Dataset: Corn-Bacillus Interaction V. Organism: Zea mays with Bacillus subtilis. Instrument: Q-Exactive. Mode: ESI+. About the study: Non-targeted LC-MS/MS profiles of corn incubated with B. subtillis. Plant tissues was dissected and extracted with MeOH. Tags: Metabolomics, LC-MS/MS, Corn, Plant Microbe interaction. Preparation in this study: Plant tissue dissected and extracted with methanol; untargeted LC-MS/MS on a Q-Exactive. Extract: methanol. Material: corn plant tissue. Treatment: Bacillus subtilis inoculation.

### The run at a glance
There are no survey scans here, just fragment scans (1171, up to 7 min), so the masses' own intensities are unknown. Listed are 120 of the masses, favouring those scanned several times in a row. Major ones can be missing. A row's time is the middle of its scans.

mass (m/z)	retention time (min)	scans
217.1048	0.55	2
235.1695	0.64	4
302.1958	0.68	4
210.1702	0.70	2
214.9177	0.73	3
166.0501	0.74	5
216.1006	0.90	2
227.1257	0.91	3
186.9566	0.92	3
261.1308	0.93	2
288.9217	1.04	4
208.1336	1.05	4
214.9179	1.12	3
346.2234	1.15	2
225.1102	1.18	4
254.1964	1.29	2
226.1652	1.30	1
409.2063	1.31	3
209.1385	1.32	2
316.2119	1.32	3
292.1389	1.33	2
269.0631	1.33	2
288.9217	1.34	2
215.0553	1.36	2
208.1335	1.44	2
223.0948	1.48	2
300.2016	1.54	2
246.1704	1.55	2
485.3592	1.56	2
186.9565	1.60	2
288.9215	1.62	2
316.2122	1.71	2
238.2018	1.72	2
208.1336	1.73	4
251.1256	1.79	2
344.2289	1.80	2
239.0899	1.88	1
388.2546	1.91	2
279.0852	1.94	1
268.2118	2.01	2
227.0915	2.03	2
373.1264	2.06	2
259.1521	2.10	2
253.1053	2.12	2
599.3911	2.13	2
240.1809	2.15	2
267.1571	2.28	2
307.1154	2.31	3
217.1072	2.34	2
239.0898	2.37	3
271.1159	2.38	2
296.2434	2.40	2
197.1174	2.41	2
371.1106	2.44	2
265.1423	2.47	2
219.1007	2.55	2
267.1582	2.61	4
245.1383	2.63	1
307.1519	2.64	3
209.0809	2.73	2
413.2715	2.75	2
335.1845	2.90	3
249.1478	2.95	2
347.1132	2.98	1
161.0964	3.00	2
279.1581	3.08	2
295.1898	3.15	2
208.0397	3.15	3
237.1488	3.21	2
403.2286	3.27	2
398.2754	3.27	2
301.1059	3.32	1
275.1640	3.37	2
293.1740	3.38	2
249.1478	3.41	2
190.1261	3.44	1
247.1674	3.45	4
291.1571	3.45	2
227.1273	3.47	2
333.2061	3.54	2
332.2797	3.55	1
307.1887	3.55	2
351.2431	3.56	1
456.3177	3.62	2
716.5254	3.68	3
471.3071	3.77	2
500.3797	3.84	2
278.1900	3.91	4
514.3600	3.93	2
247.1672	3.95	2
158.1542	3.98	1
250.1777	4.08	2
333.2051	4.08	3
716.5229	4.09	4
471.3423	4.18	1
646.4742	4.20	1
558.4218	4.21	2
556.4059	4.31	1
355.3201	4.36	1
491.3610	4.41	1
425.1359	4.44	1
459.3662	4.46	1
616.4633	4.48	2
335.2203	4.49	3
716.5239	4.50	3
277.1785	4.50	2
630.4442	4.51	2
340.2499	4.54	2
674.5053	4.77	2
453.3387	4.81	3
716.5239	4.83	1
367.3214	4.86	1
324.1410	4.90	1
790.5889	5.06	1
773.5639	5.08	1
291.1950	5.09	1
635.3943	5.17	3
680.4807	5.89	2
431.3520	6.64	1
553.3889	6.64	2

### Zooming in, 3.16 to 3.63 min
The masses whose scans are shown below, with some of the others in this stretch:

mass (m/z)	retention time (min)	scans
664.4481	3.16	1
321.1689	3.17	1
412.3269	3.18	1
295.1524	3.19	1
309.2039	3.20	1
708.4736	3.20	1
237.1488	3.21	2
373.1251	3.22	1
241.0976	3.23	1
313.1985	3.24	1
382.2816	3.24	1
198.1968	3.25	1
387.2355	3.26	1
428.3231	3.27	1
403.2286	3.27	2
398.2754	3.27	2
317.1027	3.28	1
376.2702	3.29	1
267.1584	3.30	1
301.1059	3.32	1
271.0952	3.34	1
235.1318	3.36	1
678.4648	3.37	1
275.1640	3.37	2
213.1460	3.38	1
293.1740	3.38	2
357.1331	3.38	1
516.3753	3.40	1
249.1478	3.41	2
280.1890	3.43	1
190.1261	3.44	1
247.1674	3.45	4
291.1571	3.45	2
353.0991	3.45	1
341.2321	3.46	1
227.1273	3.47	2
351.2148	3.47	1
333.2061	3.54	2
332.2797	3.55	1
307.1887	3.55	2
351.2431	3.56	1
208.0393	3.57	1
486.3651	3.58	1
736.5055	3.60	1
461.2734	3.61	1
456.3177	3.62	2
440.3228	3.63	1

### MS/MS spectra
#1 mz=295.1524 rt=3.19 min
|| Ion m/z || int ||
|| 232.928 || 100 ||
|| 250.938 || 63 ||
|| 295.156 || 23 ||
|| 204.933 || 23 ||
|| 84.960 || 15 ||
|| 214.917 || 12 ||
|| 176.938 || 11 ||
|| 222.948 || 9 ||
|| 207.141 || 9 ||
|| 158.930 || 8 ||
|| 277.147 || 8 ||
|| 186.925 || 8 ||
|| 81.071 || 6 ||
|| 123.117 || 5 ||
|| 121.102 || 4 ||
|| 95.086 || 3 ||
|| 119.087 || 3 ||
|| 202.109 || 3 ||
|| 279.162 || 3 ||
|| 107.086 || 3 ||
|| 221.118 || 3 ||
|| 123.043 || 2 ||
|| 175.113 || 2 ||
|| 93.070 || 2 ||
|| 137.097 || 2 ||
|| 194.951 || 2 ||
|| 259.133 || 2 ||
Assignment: Ion formula probably C14H24NaO5+. A better scan would help confirm this. Much of the strong signal is not assigned to this ion.

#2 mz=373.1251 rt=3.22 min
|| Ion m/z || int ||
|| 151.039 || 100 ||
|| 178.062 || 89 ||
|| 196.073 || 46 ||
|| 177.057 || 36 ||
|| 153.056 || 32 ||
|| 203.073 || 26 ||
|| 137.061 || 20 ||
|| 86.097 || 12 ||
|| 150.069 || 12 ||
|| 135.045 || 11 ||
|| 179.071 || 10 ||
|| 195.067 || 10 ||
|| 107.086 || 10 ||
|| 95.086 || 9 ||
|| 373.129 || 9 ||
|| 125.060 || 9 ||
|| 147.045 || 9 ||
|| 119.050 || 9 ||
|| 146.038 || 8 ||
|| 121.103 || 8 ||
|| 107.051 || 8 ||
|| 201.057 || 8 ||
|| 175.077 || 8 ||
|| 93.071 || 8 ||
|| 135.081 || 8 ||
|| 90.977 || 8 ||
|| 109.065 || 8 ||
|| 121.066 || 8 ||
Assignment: Low-mass fragments fit 135.081 C9H11O+, 109.065 C7H9O+, 107.086 C8H11+, 95.086 C7H11+, 93.071 C7H9+, 86.097 C5H12N+. No confident formula. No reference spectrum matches.

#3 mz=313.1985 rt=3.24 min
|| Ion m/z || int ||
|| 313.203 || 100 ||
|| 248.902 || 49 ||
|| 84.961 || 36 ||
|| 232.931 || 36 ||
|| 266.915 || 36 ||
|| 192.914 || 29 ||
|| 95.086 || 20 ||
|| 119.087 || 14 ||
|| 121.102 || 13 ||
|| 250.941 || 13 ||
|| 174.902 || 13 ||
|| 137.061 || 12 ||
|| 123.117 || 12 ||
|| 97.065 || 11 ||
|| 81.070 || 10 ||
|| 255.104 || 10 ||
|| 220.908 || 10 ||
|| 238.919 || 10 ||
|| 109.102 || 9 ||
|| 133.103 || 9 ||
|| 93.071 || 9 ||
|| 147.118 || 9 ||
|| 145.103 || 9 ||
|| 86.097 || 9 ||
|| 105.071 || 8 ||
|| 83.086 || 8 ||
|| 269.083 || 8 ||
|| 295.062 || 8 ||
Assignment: Low-mass fragments fit 123.117 C9H15+, 121.102 C9H13+, 119.087 C9H11+, 109.102 C8H13+, 97.065 C6H9O+, 95.086 C7H11+, 93.071 C7H9+, 86.097 C5H12N+, 83.086 C6H11+, 81.070 C6H9+. No confident formula. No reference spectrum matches.

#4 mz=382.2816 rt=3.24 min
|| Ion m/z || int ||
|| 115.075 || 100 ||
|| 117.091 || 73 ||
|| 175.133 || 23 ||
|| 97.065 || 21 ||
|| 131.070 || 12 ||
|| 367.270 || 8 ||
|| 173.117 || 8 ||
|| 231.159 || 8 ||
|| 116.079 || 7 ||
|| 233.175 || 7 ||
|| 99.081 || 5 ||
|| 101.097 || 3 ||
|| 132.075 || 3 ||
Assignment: C18H40NO7+; most likely C18H36O7 as [M+NH4]+. No structure assigned.
Structure candidates for C18H36O7 [M+NH4]+, most likely first: CC(O)COC(C)COC(C)COC(C)COC(C)COCC1CO1 (in silico) (7%); CC(O)COC(C)COCC(C)OCC(C)OCC1COC(C)(C)O1 (4%); CC(=O)COCC(C)OCC(C)OCC(C)OCC(C)OCC(C)O (in silico) (3%); something else (86%)
Assigned peaks: 233.175: C12H25O4+; 175.133: C9H19O3+; 173.117: C9H17O3+; 131.070: C6H11O3+; 117.091: C6H13O2+; 115.075: C6H11O2+; 99.081: C6H11O+; 97.065: C6H9O+

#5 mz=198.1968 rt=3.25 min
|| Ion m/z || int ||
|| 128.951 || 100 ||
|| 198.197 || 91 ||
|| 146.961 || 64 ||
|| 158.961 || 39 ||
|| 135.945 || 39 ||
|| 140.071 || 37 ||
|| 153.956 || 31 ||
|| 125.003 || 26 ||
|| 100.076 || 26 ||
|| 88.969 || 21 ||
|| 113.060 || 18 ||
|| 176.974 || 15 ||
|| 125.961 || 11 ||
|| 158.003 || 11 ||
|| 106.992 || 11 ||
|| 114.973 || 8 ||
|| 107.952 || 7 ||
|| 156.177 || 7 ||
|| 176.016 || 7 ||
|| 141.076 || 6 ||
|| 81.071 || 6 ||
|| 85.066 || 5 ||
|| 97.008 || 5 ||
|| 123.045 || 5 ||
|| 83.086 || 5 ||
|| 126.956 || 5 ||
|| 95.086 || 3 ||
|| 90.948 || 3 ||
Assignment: Low-mass fragments fit 81.071 C6H9+. No confident formula. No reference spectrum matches.

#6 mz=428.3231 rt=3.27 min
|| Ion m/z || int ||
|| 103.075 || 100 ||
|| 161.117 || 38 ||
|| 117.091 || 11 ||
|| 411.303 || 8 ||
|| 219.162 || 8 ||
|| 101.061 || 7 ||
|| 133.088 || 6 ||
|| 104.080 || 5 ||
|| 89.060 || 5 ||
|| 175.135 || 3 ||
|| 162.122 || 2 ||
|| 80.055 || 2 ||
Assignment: C20H46NO8+; most likely C20H42O8 as [M+NH4]+. No structure assigned.
Assigned peaks: 161.117: C8H17O3+; 117.091: C6H13O2+; 103.075: C5H11O2+; 101.061: C5H9O2+; 89.060: C4H9O2+

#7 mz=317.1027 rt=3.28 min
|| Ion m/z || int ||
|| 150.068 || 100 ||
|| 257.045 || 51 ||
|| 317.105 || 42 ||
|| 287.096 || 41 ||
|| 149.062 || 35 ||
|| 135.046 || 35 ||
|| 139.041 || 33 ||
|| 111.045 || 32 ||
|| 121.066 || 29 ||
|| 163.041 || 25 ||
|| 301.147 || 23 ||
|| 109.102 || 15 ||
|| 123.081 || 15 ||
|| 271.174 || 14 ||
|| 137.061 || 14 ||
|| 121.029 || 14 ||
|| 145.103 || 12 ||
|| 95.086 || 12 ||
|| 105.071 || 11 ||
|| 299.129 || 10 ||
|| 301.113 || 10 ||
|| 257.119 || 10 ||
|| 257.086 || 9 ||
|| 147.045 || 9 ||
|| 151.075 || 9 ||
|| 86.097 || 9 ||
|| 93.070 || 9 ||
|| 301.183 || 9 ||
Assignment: Ion formula probably C17H17O6+.

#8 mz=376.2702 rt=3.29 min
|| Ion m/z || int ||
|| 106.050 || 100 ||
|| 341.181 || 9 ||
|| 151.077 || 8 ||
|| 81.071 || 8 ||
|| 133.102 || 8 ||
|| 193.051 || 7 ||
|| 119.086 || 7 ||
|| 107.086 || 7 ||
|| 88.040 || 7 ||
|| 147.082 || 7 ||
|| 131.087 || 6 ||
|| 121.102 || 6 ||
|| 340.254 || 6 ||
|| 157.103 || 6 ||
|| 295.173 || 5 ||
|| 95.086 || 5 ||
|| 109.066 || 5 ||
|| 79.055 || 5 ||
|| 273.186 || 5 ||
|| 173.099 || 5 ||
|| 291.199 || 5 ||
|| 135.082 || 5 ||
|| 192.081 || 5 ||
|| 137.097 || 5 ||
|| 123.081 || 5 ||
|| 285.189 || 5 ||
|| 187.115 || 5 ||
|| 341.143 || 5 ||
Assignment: Ion formula probably C19H38NO6+.
Assigned peaks: 273.186: C18H25O2+; 123.081: C8H11O+; 121.102: C9H13+; 119.086: C9H11+; 109.066: C7H9O+; 107.086: C8H11+; 106.050: C3H8NO3+; 95.086: C7H11+; 88.040: C3H6NO2+; 81.071: C6H9+; 79.055: C6H7+

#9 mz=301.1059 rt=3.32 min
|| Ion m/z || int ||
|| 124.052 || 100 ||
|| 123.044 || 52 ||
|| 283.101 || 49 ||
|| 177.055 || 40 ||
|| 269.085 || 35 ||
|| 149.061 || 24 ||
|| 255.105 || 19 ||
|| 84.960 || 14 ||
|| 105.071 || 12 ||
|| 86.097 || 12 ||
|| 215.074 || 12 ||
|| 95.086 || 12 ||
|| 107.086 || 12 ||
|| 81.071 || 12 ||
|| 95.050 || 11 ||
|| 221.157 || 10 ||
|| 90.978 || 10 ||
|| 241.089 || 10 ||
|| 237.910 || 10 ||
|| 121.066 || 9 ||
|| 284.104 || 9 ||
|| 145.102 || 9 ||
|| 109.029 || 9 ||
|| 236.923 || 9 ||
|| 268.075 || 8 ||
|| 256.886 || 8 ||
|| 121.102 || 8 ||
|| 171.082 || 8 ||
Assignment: Low-mass fragments fit 145.102 C11H13+, 121.102 C9H13+, 121.066 C8H9O+, 109.029 C6H5O2+, 107.086 C8H11+, 95.086 C7H11+, 95.050 C6H7O+, 86.097 C5H12N+, 81.071 C6H9+. No confident formula. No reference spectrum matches.

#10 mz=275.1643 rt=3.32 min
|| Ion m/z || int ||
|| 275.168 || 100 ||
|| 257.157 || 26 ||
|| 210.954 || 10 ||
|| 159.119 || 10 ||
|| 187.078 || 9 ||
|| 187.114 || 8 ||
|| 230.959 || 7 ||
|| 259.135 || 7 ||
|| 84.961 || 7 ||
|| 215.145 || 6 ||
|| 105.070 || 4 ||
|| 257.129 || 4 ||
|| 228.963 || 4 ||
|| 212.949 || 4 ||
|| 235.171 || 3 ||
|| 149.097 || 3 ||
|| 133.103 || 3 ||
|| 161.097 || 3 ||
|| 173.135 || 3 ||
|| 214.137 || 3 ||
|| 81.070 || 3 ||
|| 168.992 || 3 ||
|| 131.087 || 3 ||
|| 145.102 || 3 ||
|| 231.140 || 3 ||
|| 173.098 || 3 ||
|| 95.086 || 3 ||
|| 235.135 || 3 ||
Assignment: Low-mass fragments fit 145.102 C11H13+, 131.087 C10H11+, 105.070 C8H9+, 95.086 C7H11+, 81.070 C6H9+. No confident formula. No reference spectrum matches.

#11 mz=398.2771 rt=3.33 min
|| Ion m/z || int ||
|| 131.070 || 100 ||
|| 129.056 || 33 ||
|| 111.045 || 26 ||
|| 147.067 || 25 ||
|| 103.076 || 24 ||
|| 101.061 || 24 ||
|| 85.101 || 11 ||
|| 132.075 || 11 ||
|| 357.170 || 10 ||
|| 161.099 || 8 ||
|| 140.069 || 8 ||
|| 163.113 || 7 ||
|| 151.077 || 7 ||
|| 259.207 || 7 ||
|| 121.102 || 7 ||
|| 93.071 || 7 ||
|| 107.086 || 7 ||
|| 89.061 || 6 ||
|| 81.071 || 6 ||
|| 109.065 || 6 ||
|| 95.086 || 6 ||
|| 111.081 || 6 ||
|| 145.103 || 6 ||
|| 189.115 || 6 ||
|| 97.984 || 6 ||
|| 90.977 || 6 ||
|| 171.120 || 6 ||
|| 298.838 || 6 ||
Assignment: Ion formula C18H40NO8+; adduct and structure open. A better scan would help confirm this.
Assigned peaks: 131.070: C6H11O3+; 121.102: C9H13+; 111.081: C7H11O+; 111.045: C6H7O2+; 109.065: C7H9O+; 107.086: C8H11+; 103.076: C5H11O2+; 101.061: C5H9O2+; 95.086: C7H11+; 93.071: C7H9+; 89.061: C4H9O2+; 85.101: C6H13+; 81.071: C6H9+

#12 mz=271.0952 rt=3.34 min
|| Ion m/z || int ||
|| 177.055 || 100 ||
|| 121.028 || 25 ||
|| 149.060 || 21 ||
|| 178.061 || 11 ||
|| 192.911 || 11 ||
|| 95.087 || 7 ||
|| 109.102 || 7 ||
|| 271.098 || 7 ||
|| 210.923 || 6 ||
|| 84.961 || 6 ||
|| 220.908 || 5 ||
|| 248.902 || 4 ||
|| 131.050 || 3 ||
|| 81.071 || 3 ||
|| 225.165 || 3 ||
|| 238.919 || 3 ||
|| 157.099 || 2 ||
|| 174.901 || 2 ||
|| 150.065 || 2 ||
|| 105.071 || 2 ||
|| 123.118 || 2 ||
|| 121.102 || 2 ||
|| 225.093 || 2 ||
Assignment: Low-mass fragments fit 95.087 C7H11+. Formula candidates: C16H15O4+ 0.43. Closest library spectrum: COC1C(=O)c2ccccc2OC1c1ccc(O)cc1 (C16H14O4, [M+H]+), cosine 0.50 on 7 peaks; too weak to name it.

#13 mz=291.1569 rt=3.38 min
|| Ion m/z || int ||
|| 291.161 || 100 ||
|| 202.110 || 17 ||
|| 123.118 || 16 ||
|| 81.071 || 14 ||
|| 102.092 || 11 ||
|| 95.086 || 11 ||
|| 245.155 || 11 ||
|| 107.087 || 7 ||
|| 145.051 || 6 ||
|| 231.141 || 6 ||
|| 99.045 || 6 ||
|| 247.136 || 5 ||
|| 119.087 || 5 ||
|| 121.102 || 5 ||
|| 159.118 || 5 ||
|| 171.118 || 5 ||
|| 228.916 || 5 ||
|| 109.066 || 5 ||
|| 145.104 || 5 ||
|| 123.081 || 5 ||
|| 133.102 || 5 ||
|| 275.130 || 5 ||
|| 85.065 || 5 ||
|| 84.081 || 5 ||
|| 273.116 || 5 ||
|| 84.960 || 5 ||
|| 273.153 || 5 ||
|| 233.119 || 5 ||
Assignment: Low-mass fragments fit 123.081 C8H11O+, 119.087 C9H11+, 109.066 C7H9O+, 102.092 C5H12NO+, 99.045 C5H7O2+, 95.086 C7H11+, 85.065 C5H9O+, 84.081 C5H10N+, 81.071 C6H9+. No confident formula. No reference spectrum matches.

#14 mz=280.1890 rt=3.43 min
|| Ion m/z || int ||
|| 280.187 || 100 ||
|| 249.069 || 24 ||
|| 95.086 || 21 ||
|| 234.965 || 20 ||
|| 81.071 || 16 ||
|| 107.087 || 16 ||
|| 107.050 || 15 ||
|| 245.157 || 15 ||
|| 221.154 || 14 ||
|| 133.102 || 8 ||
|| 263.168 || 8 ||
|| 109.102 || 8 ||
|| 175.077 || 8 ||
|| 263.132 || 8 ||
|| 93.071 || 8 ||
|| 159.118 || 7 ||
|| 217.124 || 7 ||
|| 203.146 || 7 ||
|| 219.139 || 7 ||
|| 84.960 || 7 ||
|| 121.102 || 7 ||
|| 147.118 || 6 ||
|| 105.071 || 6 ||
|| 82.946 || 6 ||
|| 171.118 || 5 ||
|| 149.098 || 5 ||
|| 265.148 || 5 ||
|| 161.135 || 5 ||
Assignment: Low-mass fragments fit 109.102 C8H13+, 95.086 C7H11+, 81.071 C6H9+. No confident formula. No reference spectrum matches.

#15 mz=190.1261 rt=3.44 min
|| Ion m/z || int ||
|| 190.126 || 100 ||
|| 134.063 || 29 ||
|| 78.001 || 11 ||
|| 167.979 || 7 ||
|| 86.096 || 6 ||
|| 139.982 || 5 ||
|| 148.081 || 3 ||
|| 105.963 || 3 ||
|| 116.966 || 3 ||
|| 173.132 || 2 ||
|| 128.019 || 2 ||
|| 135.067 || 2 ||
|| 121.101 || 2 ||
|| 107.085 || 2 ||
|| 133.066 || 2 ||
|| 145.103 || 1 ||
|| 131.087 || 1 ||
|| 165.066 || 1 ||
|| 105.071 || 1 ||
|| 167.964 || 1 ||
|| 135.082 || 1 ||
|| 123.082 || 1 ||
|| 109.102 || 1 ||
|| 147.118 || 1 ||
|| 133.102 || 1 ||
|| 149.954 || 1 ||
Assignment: C9H20NOS+; most likely C9H19NOS as [M+H]+. No structure assigned.
Assigned peaks: 190.126: C9H20NOS+ precursor; 134.063: C5H12NOS+ (C4H8 lost); 121.101: C9H13+; 107.085: C8H11+; 86.096: C5H12N+; 78.001: CH4NOS+

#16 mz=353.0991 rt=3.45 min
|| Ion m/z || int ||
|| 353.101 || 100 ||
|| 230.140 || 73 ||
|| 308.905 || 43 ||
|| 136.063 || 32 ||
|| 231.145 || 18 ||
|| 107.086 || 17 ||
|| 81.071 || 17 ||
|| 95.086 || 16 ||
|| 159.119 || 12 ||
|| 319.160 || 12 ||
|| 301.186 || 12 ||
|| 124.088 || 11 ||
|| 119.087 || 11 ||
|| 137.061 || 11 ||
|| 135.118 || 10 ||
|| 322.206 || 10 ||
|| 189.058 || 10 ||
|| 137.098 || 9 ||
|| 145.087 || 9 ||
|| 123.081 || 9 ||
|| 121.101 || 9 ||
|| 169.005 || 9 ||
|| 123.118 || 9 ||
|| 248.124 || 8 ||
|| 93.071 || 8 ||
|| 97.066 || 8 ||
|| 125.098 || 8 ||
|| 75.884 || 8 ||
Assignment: Ion formula C18H18NaO6+; adduct and structure open. Another ion of the same compound would help confirm this.

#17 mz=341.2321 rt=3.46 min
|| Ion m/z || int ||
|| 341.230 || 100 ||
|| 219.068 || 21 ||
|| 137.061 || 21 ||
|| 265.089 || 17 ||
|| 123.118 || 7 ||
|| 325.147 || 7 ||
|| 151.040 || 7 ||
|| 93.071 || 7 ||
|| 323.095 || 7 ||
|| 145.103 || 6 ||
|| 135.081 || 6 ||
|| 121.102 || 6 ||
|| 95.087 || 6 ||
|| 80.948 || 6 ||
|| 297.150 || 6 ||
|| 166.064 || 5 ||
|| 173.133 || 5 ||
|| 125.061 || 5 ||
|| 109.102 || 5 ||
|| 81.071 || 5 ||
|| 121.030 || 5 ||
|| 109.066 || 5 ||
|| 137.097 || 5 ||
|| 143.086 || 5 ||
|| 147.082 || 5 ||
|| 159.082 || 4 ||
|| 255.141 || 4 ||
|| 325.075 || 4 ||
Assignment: Low-mass fragments fit 173.133 C13H17+, 143.086 C11H11+, 137.097 C9H13O+, 135.081 C9H11O+, 109.102 C8H13+, 95.087 C7H11+, 93.071 C7H9+, 81.071 C6H9+. No confident formula. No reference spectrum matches.

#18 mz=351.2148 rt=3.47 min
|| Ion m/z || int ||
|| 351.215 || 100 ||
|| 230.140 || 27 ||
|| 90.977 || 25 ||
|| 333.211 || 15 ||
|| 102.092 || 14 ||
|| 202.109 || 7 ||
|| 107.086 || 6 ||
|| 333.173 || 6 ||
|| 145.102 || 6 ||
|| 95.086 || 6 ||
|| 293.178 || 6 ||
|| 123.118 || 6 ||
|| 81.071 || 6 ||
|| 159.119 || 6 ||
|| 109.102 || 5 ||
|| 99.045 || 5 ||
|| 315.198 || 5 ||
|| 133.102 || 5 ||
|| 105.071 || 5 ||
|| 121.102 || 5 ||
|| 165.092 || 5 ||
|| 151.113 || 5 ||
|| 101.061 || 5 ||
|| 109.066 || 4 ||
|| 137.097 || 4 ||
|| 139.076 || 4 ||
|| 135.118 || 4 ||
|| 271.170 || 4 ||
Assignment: Ion formula C20H31O5+; adduct and structure open. A better scan would help confirm this.

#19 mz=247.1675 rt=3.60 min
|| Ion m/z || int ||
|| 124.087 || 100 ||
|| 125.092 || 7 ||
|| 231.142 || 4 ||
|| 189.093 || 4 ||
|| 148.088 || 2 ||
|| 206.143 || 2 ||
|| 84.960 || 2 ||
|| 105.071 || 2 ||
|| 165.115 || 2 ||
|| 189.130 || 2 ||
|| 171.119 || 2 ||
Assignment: Ion formula probably C12H19N6+.
Assigned peaks: 124.087: C6H10N3+

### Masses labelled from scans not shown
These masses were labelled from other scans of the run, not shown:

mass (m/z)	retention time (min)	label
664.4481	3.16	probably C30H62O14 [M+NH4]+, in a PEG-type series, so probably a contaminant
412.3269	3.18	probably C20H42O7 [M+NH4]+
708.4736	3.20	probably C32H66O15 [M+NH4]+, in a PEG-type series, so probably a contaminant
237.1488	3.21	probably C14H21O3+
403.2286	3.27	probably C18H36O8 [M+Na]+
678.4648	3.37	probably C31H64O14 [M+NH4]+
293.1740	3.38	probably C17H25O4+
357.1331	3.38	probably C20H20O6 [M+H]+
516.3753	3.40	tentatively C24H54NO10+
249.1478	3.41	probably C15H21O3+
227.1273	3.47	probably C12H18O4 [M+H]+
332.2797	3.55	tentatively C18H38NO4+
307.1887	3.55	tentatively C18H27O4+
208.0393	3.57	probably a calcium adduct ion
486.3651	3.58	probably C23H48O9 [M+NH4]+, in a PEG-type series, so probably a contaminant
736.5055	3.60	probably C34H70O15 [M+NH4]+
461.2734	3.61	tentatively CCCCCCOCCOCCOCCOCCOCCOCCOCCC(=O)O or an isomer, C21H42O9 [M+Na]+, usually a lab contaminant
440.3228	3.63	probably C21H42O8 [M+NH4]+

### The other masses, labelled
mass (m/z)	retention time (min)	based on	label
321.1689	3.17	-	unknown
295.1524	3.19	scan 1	tentatively C14H24NaO5+ (the spectrum may be mixed)
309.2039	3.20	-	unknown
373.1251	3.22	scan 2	unknown
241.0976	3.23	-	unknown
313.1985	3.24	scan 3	unknown
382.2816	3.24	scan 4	probably C18H36O7 [M+NH4]+
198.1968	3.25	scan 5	unknown
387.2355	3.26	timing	probably [M+Na]+ of the molecule that gives 382.2816 (C18H36O7)
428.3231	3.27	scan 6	probably C20H42O8 [M+NH4]+
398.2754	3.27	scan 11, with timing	probably [M+NH4]+ of the molecule that gives 403.2286 (C18H36O8)
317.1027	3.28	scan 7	tentatively C17H17O6+
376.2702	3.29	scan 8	tentatively C19H38NO6+
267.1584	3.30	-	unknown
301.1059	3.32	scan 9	unknown
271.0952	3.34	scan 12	unknown
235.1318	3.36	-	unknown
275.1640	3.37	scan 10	unknown
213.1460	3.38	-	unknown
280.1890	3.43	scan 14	unknown
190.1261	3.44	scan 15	probably C9H19NOS [M+H]+
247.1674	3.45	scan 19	tentatively C12H19N6+
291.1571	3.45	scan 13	unknown
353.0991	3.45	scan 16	probably C18H18NaO6+
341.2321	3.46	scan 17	unknown
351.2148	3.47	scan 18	probably C20H31O5+
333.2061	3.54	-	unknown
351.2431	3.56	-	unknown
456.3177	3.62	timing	probably [M+NH4]+ of the molecule that gives 461.2734 (tentatively CCCCCCOCCOCCOCCOCCOCCOCCOCCC(=O)O or an isomer), usually a lab contaminant

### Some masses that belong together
- At 3.24 min, 2 masses probably come from one molecule, C18H36O7: 382.2816 [M+NH4]+ and 387.2355 [M+Na]+.
- At 3.27 min, 2 masses probably come from one molecule, C18H36O8: 403.2286 [M+Na]+ and 398.2754 [M+NH4]+.
- At 3.61 min, 2 masses probably come from one molecule, tentatively CCCCCCOCCOCCOCCOCCOCCOCCOCCC(=O)O or an isomer (C21H42O9), usually a lab contaminant: 461.2734 [M+Na]+ and 456.3177 [M+NH4]+.